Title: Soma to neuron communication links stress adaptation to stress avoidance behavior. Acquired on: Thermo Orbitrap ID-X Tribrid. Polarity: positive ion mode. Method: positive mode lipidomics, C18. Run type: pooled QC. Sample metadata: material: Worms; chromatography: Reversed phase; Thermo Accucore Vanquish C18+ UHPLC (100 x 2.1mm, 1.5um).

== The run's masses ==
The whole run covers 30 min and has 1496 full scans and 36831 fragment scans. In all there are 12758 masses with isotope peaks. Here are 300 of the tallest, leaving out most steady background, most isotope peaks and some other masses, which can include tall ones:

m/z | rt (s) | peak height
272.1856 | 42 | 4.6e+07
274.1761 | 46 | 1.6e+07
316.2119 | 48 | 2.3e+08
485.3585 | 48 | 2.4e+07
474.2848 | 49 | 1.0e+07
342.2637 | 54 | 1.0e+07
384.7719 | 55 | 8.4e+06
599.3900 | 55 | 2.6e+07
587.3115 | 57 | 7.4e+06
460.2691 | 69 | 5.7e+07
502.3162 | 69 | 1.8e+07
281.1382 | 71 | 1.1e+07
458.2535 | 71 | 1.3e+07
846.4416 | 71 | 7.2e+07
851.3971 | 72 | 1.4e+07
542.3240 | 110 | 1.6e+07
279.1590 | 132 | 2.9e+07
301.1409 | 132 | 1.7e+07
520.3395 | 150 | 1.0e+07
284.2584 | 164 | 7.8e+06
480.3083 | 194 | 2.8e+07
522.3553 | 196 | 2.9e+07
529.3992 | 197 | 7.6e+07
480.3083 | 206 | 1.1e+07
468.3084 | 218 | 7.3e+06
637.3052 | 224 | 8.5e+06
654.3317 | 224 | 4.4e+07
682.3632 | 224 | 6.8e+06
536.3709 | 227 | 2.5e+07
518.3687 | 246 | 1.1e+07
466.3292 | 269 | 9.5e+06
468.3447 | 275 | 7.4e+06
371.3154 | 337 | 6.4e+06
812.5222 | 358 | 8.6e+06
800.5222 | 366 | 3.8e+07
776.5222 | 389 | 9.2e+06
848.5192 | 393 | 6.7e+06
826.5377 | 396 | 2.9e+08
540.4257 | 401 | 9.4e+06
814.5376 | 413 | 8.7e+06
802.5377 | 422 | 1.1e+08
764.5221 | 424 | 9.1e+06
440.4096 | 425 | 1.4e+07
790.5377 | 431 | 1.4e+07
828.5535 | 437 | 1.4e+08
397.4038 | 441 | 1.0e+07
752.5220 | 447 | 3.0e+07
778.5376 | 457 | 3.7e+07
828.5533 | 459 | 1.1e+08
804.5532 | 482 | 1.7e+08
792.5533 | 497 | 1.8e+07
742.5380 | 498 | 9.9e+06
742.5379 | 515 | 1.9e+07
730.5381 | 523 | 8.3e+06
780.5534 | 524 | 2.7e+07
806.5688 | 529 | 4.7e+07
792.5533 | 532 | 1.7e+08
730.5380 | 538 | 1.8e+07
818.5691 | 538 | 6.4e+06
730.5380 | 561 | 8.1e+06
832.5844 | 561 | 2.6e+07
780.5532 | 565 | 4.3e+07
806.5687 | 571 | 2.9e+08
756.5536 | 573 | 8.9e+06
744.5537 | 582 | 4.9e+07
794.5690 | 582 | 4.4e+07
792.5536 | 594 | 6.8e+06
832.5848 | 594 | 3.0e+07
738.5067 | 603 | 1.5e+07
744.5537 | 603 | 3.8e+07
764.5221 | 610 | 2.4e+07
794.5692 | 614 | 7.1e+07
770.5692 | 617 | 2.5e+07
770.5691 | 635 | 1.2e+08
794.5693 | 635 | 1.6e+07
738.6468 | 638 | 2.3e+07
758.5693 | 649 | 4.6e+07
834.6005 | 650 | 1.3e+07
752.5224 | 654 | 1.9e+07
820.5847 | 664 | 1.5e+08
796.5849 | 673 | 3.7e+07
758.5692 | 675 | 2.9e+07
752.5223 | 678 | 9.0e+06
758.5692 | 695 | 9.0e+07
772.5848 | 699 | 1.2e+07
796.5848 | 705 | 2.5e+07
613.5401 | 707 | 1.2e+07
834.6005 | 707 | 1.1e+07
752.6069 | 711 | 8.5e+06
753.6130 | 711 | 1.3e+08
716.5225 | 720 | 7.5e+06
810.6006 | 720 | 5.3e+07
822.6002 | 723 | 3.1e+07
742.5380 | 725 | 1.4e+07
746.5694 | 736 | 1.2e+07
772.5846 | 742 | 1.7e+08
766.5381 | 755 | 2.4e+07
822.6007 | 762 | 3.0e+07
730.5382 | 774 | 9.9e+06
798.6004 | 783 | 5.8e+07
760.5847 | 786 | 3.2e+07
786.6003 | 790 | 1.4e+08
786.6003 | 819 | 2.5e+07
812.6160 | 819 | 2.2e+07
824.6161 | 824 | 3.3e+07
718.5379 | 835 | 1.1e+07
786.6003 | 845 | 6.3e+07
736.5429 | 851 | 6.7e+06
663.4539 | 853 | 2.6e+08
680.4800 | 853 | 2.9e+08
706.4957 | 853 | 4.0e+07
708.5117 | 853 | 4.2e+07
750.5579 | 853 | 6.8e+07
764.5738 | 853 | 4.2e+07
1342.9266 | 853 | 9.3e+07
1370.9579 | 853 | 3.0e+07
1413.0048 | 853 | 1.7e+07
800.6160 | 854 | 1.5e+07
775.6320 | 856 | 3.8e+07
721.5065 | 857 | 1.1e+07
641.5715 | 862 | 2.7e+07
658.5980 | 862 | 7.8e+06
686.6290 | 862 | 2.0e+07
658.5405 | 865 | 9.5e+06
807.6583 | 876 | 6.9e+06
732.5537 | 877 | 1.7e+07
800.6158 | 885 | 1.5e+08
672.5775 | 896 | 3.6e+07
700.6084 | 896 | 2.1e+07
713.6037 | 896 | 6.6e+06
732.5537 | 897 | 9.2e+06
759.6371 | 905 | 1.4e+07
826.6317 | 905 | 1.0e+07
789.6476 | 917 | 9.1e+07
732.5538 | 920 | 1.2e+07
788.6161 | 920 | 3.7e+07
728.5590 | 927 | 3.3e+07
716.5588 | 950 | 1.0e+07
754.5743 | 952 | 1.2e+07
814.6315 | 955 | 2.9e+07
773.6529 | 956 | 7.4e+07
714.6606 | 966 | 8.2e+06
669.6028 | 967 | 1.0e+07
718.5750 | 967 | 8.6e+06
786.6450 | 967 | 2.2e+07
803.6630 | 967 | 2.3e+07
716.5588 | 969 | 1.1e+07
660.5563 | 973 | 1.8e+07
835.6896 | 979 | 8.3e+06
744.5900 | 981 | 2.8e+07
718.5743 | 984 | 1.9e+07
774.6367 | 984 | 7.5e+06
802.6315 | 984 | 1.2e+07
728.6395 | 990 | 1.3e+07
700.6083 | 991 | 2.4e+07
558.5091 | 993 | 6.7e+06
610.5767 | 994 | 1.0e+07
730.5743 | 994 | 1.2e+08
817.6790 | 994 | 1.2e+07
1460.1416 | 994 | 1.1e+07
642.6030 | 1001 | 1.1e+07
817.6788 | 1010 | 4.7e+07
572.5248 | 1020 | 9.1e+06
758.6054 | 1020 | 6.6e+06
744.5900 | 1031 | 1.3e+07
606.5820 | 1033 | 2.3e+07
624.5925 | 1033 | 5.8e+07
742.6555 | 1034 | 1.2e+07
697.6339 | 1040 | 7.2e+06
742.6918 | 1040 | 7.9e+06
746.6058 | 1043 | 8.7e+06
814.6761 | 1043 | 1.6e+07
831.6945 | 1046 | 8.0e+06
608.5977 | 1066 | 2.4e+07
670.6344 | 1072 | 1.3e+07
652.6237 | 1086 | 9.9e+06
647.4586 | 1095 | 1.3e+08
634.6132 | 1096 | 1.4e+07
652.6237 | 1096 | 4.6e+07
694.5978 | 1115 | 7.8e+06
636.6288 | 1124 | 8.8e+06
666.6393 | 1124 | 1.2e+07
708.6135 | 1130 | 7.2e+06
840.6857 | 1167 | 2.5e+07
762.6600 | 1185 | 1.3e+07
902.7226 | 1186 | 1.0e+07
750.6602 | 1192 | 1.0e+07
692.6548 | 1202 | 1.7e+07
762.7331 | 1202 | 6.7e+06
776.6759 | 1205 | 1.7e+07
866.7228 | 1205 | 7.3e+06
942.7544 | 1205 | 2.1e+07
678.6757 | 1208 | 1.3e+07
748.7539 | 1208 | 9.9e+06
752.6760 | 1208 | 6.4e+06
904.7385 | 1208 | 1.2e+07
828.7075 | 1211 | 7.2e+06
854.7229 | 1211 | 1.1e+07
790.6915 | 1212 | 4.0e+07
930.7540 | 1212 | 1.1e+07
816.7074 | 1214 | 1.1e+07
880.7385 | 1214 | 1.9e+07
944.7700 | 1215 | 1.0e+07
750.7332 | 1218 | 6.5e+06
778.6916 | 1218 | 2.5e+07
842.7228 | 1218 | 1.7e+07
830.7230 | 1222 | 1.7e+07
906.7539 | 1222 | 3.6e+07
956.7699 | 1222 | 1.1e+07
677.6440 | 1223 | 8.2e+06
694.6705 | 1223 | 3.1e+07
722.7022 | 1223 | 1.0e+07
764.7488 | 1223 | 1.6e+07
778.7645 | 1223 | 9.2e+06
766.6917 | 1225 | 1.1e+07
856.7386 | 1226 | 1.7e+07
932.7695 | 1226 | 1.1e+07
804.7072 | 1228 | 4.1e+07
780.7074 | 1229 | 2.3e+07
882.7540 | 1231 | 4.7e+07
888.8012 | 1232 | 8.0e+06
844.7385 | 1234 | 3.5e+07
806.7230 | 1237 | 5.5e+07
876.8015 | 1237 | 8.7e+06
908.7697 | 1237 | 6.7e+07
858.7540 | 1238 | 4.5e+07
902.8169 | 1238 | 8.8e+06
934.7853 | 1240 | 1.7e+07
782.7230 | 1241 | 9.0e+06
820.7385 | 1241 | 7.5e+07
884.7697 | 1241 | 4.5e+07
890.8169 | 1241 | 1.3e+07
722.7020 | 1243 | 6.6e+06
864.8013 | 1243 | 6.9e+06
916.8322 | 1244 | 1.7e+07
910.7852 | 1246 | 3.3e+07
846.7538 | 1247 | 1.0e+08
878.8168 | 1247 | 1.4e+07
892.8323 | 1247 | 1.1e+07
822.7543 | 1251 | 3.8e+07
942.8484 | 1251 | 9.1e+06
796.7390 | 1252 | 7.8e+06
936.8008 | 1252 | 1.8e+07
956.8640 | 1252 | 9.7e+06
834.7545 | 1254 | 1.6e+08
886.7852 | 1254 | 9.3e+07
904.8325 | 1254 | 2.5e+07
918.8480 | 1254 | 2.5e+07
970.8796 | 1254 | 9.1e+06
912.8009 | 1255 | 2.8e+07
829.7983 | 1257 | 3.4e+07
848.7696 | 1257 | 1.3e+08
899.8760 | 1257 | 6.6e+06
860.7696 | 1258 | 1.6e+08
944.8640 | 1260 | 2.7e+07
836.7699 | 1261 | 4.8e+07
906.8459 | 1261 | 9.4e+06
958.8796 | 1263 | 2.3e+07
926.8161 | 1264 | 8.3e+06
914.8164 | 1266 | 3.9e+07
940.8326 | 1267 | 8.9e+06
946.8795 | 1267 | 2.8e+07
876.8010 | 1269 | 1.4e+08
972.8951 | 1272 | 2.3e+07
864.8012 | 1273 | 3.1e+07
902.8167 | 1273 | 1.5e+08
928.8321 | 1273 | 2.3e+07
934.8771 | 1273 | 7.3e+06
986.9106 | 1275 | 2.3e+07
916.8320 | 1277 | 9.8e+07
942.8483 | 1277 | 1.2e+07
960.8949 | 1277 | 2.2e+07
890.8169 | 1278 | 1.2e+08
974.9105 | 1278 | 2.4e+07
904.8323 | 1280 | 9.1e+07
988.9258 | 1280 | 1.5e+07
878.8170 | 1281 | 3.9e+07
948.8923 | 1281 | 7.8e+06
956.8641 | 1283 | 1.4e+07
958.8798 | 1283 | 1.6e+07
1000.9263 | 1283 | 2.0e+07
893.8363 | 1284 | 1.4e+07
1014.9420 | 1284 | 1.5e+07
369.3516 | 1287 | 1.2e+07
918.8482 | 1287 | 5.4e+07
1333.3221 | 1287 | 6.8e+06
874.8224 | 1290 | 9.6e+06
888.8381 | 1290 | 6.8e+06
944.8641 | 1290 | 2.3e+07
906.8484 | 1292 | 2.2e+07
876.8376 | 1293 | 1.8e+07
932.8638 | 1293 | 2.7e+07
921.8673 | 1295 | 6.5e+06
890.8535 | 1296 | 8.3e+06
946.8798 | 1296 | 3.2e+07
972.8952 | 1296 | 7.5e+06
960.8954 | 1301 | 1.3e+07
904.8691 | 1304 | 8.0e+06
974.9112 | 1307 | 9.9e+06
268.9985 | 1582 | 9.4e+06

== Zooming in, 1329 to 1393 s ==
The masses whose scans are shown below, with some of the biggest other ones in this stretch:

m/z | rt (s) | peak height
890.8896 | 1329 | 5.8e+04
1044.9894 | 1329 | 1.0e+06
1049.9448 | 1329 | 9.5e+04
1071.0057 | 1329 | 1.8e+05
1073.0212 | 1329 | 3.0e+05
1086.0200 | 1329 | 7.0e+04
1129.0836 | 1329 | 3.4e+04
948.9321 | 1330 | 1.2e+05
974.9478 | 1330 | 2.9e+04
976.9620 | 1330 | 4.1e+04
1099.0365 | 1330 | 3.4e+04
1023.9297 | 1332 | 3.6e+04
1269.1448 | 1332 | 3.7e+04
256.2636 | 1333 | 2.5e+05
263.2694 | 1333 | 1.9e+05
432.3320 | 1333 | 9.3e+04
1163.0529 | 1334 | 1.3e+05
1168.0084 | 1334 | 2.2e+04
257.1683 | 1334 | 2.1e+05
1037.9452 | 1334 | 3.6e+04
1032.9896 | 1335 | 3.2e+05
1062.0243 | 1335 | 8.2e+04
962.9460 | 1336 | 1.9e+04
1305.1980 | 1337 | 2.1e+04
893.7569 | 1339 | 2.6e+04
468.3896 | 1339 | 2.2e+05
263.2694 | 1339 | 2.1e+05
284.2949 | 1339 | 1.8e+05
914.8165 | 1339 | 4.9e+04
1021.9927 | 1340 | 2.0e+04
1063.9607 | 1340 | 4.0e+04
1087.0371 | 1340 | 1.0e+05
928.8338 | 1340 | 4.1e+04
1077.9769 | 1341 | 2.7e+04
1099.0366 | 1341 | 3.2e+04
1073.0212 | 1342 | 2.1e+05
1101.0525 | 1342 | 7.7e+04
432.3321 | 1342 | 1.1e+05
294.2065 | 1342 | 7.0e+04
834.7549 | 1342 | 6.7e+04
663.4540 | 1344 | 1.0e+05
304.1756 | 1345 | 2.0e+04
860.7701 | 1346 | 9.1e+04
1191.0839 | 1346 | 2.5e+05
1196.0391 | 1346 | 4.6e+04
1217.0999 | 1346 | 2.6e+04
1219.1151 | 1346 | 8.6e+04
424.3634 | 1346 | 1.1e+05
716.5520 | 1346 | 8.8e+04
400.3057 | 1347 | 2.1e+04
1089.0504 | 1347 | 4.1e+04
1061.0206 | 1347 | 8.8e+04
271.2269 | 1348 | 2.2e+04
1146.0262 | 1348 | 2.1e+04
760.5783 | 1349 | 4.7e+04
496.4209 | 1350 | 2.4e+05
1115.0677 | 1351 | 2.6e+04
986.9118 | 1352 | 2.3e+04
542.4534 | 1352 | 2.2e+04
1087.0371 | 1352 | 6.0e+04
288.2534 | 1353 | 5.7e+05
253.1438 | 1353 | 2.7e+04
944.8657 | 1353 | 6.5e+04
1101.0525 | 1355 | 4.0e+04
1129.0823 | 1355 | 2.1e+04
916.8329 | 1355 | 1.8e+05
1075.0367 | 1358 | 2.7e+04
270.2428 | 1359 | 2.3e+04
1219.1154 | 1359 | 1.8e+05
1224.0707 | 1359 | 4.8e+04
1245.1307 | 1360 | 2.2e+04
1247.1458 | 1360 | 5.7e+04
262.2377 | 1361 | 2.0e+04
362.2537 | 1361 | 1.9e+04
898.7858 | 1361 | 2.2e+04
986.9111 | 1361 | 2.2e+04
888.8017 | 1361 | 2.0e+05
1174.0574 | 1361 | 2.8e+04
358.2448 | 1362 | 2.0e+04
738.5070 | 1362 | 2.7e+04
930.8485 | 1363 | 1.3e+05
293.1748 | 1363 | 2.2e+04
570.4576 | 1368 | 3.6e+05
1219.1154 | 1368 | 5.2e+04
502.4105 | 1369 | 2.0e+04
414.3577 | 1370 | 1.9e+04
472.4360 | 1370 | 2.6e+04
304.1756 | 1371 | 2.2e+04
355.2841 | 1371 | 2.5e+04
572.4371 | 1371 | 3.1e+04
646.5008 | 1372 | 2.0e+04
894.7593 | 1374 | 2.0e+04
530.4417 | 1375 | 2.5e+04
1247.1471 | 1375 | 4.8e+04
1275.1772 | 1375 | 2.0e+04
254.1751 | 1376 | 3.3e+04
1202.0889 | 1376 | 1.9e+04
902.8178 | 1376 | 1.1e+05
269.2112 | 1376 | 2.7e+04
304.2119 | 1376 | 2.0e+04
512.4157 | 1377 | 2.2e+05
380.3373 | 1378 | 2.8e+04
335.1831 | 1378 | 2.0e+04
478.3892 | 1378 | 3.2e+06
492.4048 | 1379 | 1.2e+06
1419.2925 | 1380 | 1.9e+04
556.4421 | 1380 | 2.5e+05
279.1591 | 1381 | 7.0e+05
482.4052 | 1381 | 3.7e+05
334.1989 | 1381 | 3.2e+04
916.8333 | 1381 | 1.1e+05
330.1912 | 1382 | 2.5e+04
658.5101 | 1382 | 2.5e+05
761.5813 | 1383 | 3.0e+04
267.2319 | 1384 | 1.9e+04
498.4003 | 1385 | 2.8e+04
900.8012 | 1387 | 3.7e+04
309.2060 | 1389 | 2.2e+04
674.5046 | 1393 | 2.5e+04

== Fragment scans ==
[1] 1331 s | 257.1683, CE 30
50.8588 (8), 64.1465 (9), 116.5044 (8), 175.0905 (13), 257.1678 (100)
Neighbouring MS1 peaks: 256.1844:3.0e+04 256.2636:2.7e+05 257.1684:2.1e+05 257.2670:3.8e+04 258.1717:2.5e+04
Tentative composition C13H25N2OS+. This scan alone may not settle the call.

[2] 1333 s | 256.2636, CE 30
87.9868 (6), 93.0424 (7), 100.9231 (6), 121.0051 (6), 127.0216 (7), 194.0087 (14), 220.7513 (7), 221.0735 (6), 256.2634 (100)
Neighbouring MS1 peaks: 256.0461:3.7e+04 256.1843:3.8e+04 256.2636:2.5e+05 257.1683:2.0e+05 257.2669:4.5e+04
Tentative composition C16H34NO+. This scan alone may not settle the call.

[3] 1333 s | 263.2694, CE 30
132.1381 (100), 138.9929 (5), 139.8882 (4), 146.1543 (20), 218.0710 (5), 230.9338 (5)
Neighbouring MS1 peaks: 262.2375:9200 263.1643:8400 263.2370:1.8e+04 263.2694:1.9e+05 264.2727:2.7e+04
Tentative composition C14H35N2O2+. This scan alone may not settle the call. Estimated probability 0.73.
Fragment ions: m/z 146.1543 C8H20NO+; m/z 132.1381 C7H18NO+

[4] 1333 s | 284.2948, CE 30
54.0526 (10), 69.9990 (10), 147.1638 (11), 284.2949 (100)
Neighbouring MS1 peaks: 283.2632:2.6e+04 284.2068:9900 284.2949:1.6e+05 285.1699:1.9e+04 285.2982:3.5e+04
Tentative composition C18H38NO+. Possibly formed in the source.

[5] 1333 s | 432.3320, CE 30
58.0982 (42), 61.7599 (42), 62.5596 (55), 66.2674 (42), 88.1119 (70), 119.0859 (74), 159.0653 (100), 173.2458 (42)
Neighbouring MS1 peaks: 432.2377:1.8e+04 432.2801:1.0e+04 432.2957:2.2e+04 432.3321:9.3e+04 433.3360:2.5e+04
Tentative composition C23H46NO6+. Estimated probability 0.72.
Fragment ions: m/z 159.0653 C7H11O4+; m/z 119.0859 C9H11+; m/z 88.1119 C5H14N+

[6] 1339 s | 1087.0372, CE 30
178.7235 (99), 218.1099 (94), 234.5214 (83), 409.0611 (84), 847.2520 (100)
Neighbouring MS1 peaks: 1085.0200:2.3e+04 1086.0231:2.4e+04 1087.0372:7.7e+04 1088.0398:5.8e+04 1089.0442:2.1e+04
Tentative composition C70H136NO6+. This scan alone may not settle the call. Some main peaks are unassigned, so the spectrum may be mixed.

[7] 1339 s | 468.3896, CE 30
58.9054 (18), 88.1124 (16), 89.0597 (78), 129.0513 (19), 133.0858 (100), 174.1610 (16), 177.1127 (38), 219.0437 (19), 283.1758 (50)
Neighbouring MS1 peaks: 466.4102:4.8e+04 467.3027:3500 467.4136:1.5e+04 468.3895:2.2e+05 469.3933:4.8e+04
C24H54NO7+; most likely C24H50O7 as [M+NH4]+. No structure assigned. Estimated probability 0.75. Class: Organooxygen compounds.
Ranked candidates for C24H50O7 [M+NH4]+: Hexaethylene glycol monododecyl ether, CCCCCCCCCCCCOCCOCCOCCOCCOCCOCCO 0.14; CCCCCCCCCCC(C)OCCOCCOCCOCCOCCOCCO (in silico) 0.10; CC(C)CC(C)CC(CC(C)C)OCCOCCOCCOCCOCCOCCO 0.05; other 0.71

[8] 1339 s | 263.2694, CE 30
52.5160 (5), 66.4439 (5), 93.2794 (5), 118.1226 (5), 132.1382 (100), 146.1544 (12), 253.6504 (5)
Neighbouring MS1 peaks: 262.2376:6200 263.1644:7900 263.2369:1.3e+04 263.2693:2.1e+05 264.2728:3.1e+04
Tentative composition C14H35N2O2+. This scan alone may not settle the call. Estimated probability 0.73.
Fragment ions: m/z 146.1544 C8H20NO+; m/z 132.1382 C7H18NO+; m/z 118.1226 C6H16NO+

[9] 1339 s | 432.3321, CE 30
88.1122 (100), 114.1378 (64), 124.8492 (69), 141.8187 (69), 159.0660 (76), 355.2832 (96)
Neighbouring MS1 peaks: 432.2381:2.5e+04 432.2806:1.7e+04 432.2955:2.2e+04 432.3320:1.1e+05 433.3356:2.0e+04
Tentative composition C23H46NO6+. This scan alone may not settle the call.

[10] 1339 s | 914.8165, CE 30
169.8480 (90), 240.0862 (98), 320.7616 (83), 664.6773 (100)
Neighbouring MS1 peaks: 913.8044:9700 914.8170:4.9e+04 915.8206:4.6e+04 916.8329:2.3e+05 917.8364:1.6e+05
Ion formula C58H108NO6+; adduct and structure open.

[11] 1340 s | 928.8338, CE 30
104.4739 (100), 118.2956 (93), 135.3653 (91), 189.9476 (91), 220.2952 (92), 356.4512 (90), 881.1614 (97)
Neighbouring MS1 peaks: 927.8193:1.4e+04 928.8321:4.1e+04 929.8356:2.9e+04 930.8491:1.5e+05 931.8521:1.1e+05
Ion formula C59H110NO6+; adduct and structure open. This scan alone may not settle the call. Some main peaks are unassigned, so the spectrum may be mixed.

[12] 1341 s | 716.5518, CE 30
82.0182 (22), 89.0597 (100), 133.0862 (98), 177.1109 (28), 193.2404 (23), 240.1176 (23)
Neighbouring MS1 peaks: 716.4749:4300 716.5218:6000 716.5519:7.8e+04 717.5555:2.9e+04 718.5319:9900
Tentatively CCCCCCCCCCCCCCOCCOCCOCCOCCOCCOCCOCCOCCOCCOCCOCCO or a related isomer (C36H74O12, [M+NH4]+). Estimated probability 0.59. Class: Organooxygen compounds.
Fragment ions: m/z 177.1109 C8H17O4+; m/z 133.0862 C6H13O3+; m/z 89.0597 C4H9O2+

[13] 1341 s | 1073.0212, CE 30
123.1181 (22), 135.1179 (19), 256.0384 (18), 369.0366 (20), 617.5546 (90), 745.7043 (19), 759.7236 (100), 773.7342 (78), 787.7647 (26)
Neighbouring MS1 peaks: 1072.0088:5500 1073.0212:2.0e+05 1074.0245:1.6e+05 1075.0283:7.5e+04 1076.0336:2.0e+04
Tentative composition C69H134NO6+. This scan alone may not settle the call.

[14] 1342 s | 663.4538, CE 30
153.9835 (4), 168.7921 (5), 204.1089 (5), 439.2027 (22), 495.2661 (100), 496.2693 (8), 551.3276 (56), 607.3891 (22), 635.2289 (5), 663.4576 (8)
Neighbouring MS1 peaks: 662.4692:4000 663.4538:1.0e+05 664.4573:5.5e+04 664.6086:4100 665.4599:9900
Likely Tris(2,4-di-tert-butylphenyl)phosphate, CC(C)(C)c1ccc(OP(=O)(Oc2ccc(C(C)(C)C)cc2C(C)(C)C)Oc2ccc(C(C)(C)C)cc2C(C)(C)C)c(C(C)(C)C)c1 (C42H63O4P, [M+H]+). Estimated probability 0.81. Class: Organic phosphoric acids and derivatives.
Ranked candidates for C42H63O4P [M+H]+: Tris(2,4-di-tert-butylphenyl)phosphate, CC(C)(C)c1ccc(OP(=O)(Oc2ccc(C(C)(C)C)cc2C(C)(C)C)Oc2ccc(C(C)(C)C)cc2C(C)(C)C)c(C(C)(C)C)c1 0.81; other 0.19
Fragment ions: m/z 663.4576 C42H64O4P+ precursor; m/z 607.3891 C38H56O4P+; m/z 551.3276 C34H48O4P+; m/z 495.2661 C30H40O4P+; m/z 439.2027 C26H32O4P+

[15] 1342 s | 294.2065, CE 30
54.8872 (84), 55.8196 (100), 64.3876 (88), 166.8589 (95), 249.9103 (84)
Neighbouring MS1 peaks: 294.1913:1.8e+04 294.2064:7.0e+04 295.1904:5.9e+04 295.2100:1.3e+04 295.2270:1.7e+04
Tentative composition C17H28NO3+. This scan alone may not settle the call. Some main peaks are unassigned, so the spectrum may be mixed.

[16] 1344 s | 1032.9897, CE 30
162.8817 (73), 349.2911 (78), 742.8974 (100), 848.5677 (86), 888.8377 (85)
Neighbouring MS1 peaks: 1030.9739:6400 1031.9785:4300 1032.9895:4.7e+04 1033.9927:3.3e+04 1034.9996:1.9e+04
Tentative composition C66H130NO6+. This scan alone may not settle the call.

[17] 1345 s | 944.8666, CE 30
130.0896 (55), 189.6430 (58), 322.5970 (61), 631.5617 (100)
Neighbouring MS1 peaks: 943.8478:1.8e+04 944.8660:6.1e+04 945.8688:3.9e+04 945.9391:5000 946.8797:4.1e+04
Ion formula C60H114NO6+; adduct and structure open. This scan alone may not settle the call. Some main peaks are unassigned, so the spectrum may be mixed.

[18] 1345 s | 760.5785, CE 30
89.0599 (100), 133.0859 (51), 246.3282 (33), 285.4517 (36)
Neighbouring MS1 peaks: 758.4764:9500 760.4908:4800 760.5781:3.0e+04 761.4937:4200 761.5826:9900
Tentative composition C38H82NO13+. Estimated probability 0.65.
Fragment ions: m/z 133.0859 C6H13O3+; m/z 89.0599 C4H9O2+

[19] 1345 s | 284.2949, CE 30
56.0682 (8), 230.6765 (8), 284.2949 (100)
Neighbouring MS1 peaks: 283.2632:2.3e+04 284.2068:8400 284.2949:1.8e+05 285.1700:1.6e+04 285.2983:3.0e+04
Ion formula C18H38NO+; adduct and structure open. This scan alone may not settle the call.

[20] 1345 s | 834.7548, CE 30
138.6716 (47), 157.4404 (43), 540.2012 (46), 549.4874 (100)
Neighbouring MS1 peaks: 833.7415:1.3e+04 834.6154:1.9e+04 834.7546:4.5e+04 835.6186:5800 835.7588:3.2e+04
Ion formula C52H100NO6+; adduct and structure open. This scan alone may not settle the call. Some main peaks are unassigned, so the spectrum may be mixed.

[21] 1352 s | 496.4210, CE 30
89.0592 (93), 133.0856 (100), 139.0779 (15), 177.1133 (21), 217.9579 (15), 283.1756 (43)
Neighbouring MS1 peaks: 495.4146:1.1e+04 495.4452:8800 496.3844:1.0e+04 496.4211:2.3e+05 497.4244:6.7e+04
C26H58NO7+; most likely C26H54O7 as [M+NH4]+. No structure assigned. Estimated probability 0.90. Class: Organooxygen compounds.
Fragment ions: m/z 283.1756 C12H27O7+

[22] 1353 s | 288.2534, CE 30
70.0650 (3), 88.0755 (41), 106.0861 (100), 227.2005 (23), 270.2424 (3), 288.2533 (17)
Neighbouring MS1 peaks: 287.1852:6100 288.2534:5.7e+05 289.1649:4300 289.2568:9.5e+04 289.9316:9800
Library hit: Lauryl diethanolamide; C16H33NO3; [M+H]+; CCCCCCCCCCCC(=O)N(CCO)CCO. Chain, branch and double-bond positions are not determined. (Lipids and lipid-like molecules / Fatty Acyls).
Fragment ions: m/z 288.2533 C16H34NO3+ precursor; m/z 270.2424 C16H32NO2+; m/z 227.2005 C14H27O2+; m/z 106.0861 C4H12NO2+; m/z 88.0755 C4H10NO+; m/z 70.0650 C4H8N+

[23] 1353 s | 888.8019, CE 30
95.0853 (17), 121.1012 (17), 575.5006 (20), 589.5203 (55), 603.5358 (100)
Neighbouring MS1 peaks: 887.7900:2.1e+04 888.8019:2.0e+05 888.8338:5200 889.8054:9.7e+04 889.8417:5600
Lipid: TG 53:3 (C56H102O6, [M+NH4]+).
Fragment ions: m/z 121.1012 C9H13+; m/z 95.0853 C7H11+

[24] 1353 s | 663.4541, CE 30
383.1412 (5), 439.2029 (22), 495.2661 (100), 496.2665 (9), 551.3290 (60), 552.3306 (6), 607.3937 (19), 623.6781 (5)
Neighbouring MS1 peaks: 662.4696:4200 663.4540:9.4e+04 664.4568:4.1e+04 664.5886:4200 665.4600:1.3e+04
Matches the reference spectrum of Tris(2,4-di-tert-butylphenyl)phosphate. Formula C42H63O4P, ion [M+H]+, structure CC(C)(C)c1ccc(OP(=O)(Oc2ccc(C(C)(C)C)cc2C(C)(C)C)Oc2ccc(C(C)(C)C)cc2C(C)(C)C)c(C(C)(C)C)c1. Belongs to Organic acids and derivatives / Organic phosphoric acids and derivatives.
Fragment ions: m/z 551.3290 C34H48O4P+; m/z 495.2661 C30H40O4P+; m/z 439.2029 C26H32O4P+; m/z 383.1412 C22H24O4P+

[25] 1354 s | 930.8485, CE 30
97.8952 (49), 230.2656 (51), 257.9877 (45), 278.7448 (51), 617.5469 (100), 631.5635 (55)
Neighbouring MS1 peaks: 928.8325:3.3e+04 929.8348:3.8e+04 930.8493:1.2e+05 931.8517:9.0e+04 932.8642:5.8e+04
triacylglycerol; TG 56:3; C59H108O6; [M+NH4]+.
Fragment ions: m/z 631.5635 C41H75O4+

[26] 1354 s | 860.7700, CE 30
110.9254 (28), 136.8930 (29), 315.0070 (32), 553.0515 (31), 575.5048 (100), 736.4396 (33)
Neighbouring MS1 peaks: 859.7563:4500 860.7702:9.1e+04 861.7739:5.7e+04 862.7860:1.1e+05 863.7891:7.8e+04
triacylglycerol; TG 51:3; C54H98O6; [M+NH4]+.

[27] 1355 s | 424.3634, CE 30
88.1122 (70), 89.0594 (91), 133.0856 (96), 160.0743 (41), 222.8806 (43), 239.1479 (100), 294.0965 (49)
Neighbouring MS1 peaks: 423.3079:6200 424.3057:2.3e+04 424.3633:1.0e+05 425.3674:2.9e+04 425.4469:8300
Ion formula C22H50NO6+; adduct and structure open. Estimated probability 0.99. Class: Organooxygen compounds.
Fragment ions: m/z 239.1479 C10H23O6+

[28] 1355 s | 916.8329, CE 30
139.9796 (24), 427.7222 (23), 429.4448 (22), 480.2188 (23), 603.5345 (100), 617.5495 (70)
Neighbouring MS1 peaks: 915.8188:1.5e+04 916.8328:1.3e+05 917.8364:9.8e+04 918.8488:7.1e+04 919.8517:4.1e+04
[M+NH4]+ of TG 55:3, C58H106O6 (rule-based lipid annotation). Only the total of carbons and double bonds is known.
Fragment ions: m/z 617.5495 C40H73O4+; m/z 603.5345 C39H71O4+; m/z 429.4448 C31H57+

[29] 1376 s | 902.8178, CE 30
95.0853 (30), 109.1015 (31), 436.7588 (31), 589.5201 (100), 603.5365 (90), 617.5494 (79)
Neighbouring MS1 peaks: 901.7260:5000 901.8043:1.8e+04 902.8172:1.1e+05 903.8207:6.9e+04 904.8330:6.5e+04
Level 3: TG 54:3 | C57H104O6 | [M+NH4]+.
Fragment ions: m/z 617.5494 C40H73O4+; m/z 109.1015 C8H13+; m/z 95.0853 C7H11+

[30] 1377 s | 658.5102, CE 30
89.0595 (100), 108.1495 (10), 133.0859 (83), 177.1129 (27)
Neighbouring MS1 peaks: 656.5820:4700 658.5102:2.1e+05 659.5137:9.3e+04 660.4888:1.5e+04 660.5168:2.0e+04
C33H72NO11+; most likely C33H68O11 as [M+NH4]+. No structure assigned. Estimated probability 0.94. Class: Organooxygen compounds.
Fragment ions: m/z 133.0859 C6H13O3+; m/z 89.0595 C4H9O2+

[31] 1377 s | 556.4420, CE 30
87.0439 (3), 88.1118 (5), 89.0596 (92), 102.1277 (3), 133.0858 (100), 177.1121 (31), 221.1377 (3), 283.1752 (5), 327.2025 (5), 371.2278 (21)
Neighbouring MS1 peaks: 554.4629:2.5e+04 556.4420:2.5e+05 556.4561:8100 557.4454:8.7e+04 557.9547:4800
Ion formula C28H62NO9+; adduct and structure open. Estimated probability 1.00. Class: Organooxygen compounds.
Fragment ions: m/z 371.2278 C16H35O9+; m/z 283.1752 C12H27O7+; m/z 177.1121 C8H17O4+; m/z 133.0858 C6H13O3+; m/z 89.0596 C4H9O2+

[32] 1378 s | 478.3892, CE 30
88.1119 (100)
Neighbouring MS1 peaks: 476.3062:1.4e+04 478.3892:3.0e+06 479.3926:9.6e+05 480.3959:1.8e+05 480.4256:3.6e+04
Ion formula C29H52NO4+; adduct and structure open. Estimated probability 0.93. Class: Steroids and steroid derivatives.
Fragment ions: m/z 88.1119 C5H14N+

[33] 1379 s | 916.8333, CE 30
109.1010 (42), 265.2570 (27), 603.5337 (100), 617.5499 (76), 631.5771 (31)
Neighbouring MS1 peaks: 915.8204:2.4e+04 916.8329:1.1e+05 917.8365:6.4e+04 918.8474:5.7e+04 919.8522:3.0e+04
triacylglycerol; TG 55:3; C58H106O6; [M+NH4]+. Only the total of carbons and double bonds is known.
Fragment ions: m/z 617.5499 C40H73O4+; m/z 603.5337 C39H71O4+; m/z 109.1010 C8H13+

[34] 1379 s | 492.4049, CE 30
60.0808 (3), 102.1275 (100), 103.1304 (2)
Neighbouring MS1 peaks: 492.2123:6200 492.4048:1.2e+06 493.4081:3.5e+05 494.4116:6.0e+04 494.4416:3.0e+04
Tentative composition C30H54NO4+. Estimated probability 0.65.
Fragment ions: m/z 102.1275 C6H16N+

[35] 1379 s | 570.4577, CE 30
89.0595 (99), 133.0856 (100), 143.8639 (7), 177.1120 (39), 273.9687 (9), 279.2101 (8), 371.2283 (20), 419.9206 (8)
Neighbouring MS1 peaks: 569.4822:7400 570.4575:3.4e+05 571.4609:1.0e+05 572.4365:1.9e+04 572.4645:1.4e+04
C29H64NO9+; most likely C29H60O9 as [M+NH4]+. No structure assigned. Estimated probability 0.94. Class: Organooxygen compounds.
Ranked candidates for C29H60O9 [M+NH4]+: CCCCCCCCCCCC(C)OCCOCCOCCOCCOCCOCCOCCOCCO 0.26; CCCCCCCCCCCCCOCCOCCOCCOCCOCCOCCOCCOCCO 0.14; CCCCCCCCCCC(CC)OCCOCCOCCOCCOCCOCCOCCOCCO (in silico) 0.04; CCCCCCC(CCCCCC)OCCOCCOCCOCCOCCOCCOCCOCCO (in silico) 0.03; other 0.53
Fragment ions: m/z 279.2101 C21H27+; m/z 177.1120 C8H17O4+; m/z 133.0856 C6H13O3+; m/z 89.0595 C4H9O2+

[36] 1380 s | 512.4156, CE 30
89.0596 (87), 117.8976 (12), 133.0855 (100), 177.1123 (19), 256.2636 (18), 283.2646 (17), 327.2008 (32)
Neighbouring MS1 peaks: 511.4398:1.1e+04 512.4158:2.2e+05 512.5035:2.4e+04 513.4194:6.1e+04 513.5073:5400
C26H58NO8+; most likely C26H54O8 as [M+NH4]+. No structure assigned. Estimated probability 0.95. Class: Organooxygen compounds.
Fragment ions: m/z 327.2008 C14H31O8+; m/z 256.2636 C16H34NO+; m/z 177.1123 C8H17O4+; m/z 133.0855 C6H13O3+; m/z 89.0596 C4H9O2+

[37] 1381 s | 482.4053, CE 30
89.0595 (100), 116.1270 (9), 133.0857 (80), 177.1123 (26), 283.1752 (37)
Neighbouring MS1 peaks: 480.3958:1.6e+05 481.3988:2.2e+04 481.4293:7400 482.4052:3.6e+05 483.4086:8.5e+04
C25H56NO7+; most likely C25H52O7 as [M+NH4]+. No structure assigned. Estimated probability 0.93. Class: Organooxygen compounds.
Ranked candidates for C25H52O7 [M+NH4]+: CCCCCCCCCCCCCOCCOCCOCCOCCOCCOCCO 0.28; CCCCCCCCCCCC(C)OCCOCCOCCOCCOCCOCCO (in silico) 0.06; other 0.66
Fragment ions: m/z 283.1752 C12H27O7+

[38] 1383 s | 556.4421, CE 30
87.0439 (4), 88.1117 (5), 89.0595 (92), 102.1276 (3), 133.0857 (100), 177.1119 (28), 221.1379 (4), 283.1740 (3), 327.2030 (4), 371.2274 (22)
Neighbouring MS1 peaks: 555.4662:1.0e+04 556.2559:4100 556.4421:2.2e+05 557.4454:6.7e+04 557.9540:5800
Ion formula C28H62NO9+; adduct and structure open. Estimated probability 1.00. Class: Organooxygen compounds.
Fragment ions: m/z 371.2274 C16H35O9+; m/z 177.1119 C8H17O4+; m/z 133.0857 C6H13O3+; m/z 89.0595 C4H9O2+

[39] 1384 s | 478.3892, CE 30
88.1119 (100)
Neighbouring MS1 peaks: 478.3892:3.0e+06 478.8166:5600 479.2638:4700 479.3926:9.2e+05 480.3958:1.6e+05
Ion formula C29H52NO4+; adduct and structure open. Estimated probability 0.93. Class: Steroids and steroid derivatives.
Fragment ions: m/z 88.1119 C5H14N+

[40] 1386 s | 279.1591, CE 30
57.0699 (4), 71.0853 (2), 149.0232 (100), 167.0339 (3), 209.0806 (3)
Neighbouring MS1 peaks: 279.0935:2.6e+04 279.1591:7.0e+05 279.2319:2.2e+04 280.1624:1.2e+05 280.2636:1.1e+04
Ion formula C16H23O4+; adduct and structure open. Estimated probability 1.00. Class: Benzene and substituted derivatives.
Fragment ions: m/z 149.0232 C8H5O3+

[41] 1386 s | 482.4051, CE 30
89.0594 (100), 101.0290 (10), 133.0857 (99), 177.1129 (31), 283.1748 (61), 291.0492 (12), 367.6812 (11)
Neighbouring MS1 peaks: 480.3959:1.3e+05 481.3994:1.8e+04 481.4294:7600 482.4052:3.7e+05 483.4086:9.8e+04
C25H56NO7+; most likely C25H52O7 as [M+NH4]+. No structure assigned. Estimated probability 0.93. Class: Organooxygen compounds.
Ranked candidates for C25H52O7 [M+NH4]+: CCCCCCCCCCCCCOCCOCCOCCOCCOCCOCCO 0.28; CCCCCCCCCCCC(C)OCCOCCOCCOCCOCCOCCO (in silico) 0.06; other 0.66
Fragment ions: m/z 283.1748 C12H27O7+

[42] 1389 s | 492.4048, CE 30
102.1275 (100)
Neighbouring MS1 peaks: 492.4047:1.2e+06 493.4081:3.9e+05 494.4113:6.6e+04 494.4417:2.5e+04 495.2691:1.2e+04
Tentative composition C30H54NO4+. Estimated probability 0.65.
Fragment ions: m/z 102.1275 C6H16N+

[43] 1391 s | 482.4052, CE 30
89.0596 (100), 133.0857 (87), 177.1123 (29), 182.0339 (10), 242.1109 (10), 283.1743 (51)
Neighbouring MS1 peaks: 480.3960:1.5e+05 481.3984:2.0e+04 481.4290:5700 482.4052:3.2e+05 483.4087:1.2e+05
C25H56NO7+; most likely C25H52O7 as [M+NH4]+. No structure assigned. Estimated probability 0.93. Class: Organooxygen compounds.
Ranked candidates for C25H52O7 [M+NH4]+: CCCCCCCCCCCCCOCCOCCOCCOCCOCCOCCO 0.28; CCCCCCCCCCCC(C)OCCOCCOCCOCCOCCOCCO (in silico) 0.06; other 0.66
Fragment ions: m/z 283.1743 C12H27O7+

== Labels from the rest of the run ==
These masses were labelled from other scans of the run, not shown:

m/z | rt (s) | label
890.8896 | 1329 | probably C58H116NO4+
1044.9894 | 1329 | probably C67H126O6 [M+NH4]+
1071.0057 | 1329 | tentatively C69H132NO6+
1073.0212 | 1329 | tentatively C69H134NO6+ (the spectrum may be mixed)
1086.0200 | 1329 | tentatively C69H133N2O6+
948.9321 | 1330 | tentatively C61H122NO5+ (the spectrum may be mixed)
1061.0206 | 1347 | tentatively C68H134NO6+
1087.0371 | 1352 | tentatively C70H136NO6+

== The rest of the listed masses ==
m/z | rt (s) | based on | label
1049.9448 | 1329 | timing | probably [M+Na]+ of the molecule that gives 1044.9894 (C67H126O6)
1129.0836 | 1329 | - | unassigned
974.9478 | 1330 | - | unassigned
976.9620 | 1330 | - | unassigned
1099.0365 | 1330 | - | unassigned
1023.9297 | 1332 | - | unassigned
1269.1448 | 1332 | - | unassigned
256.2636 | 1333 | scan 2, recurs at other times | tentatively C16H34NO+ (perhaps background, or a peak's tail)
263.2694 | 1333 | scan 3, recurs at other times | tentatively C14H35N2O2+ (perhaps background, or a peak's tail)
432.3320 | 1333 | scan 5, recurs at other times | tentatively C23H46NO6+ (perhaps background, or a peak's tail)
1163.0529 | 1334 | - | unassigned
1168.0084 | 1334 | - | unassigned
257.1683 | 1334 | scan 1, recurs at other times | tentatively C13H25N2OS+ (perhaps background, or a peak's tail)
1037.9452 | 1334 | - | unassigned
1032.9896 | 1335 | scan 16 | tentatively C66H130NO6+
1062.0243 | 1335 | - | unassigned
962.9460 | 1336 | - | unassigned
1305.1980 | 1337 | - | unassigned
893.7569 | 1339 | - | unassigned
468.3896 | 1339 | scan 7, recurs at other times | probably C24H50O7 [M+NH4]+ (perhaps background, or a peak's tail)
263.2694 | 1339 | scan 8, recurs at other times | tentatively C14H35N2O2+ (perhaps background, or a peak's tail)
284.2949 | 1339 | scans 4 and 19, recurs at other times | tentatively C18H38NO+ (perhaps background, or a peak's tail)
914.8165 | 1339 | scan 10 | probably C58H108NO6+
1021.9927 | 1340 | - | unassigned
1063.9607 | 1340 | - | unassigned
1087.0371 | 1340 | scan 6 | tentatively C70H136NO6+ (the spectrum may be mixed)
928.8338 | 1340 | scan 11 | probably C59H110NO6+ (the spectrum may be mixed)
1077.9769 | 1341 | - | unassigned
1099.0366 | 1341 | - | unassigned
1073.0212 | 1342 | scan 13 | tentatively C69H134NO6+
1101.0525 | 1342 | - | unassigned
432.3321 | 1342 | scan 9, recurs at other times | tentatively C23H46NO6+ (perhaps background, or a peak's tail)
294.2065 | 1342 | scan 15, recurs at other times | tentatively C17H28NO3+ (the spectrum may be mixed) (perhaps background, or a peak's tail)
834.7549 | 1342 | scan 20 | probably C52H100NO6+ (the spectrum may be mixed)
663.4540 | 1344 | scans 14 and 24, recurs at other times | likely Tris(2,4-di-tert-butylphenyl)phosphate, C42H63O4P [M+H]+, usually a lab contaminant (perhaps background, or a peak's tail)
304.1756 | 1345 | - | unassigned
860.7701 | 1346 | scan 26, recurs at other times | TG 51:3, C54H98O6 [M+NH4]+ (perhaps background, or a peak's tail)
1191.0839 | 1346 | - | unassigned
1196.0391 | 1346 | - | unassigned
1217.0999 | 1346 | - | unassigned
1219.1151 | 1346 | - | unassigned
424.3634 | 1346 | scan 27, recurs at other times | C22H50NO6+ (perhaps background, or a peak's tail)
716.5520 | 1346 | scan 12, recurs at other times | tentatively CCCCCCCCCCCCCCOCCOCCOCCOCCOCCOCCOCCOCCOCCOCCOCCO or an isomer, C36H74O12 [M+NH4]+, usually a lab contaminant (perhaps background, or a peak's tail)
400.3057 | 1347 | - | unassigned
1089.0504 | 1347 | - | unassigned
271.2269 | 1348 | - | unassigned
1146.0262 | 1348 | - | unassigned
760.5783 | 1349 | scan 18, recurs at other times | tentatively C38H82NO13+ (perhaps background, or a peak's tail)
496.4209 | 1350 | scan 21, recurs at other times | probably C26H54O7 [M+NH4]+ (perhaps background, or a peak's tail)
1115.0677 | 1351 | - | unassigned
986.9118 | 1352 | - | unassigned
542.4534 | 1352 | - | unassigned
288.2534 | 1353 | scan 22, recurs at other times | putatively Lauryl diethanolamide or an isomer, C16H33NO3 [M+H]+, usually a lab contaminant (perhaps background, or a peak's tail)
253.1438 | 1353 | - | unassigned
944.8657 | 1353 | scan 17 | probably C60H114NO6+ (the spectrum may be mixed)
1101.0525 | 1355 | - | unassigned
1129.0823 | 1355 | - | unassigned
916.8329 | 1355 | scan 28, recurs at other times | TG 55:3, C58H106O6 [M+NH4]+ (perhaps background, or a peak's tail)
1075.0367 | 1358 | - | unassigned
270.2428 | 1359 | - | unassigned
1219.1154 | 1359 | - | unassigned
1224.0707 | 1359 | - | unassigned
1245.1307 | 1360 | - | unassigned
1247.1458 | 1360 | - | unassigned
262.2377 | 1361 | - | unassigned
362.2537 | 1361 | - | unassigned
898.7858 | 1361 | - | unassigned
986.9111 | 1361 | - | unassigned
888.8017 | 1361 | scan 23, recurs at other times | TG 53:3, C56H102O6 [M+NH4]+ (perhaps background, or a peak's tail)
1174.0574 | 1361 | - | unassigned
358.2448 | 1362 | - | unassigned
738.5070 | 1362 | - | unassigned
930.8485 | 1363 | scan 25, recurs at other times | TG 56:3, C59H108O6 [M+NH4]+ (perhaps background, or a peak's tail)
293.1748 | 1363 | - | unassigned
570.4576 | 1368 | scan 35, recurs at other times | probably C29H60O9 [M+NH4]+ (perhaps background, or a peak's tail)
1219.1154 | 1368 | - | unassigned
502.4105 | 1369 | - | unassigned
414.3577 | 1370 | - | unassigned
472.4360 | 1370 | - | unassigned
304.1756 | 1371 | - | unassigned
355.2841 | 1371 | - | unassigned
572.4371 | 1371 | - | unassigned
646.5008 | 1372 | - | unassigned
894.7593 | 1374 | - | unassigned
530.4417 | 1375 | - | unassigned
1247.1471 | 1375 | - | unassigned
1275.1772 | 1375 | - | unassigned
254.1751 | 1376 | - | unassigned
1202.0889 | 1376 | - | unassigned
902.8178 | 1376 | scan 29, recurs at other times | TG 54:3, C57H104O6 [M+NH4]+ (perhaps background, or a peak's tail)
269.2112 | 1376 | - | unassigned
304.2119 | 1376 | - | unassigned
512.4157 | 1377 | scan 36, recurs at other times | probably C26H54O8 [M+NH4]+ (perhaps background, or a peak's tail)
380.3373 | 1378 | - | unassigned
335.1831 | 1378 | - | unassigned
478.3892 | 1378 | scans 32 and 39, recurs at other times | C29H52NO4+ (perhaps background, or a peak's tail)
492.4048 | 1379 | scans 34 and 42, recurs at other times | tentatively C30H54NO4+ (perhaps background, or a peak's tail)
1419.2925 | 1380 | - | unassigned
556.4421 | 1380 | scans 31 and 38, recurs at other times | C28H62NO9+ (perhaps background, or a peak's tail)
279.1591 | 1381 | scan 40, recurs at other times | C16H23O4+ (perhaps background, or a peak's tail)
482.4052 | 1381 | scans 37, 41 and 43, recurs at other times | probably C25H52O7 [M+NH4]+ (perhaps background, or a peak's tail)
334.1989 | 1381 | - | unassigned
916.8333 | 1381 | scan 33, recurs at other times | TG 55:3, C58H106O6 [M+NH4]+ (perhaps background, or a peak's tail)
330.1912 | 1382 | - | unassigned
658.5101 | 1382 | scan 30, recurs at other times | probably C33H68O11 [M+NH4]+ (perhaps background, or a peak's tail)
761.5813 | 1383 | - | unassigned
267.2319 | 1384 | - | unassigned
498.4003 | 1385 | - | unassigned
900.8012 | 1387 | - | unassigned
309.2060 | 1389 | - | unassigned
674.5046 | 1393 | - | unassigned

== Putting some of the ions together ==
- At 1329 s, 2 masses probably come from one molecule, C67H126O6: 1044.9894 [M+NH4]+ and 1049.9448 [M+Na]+.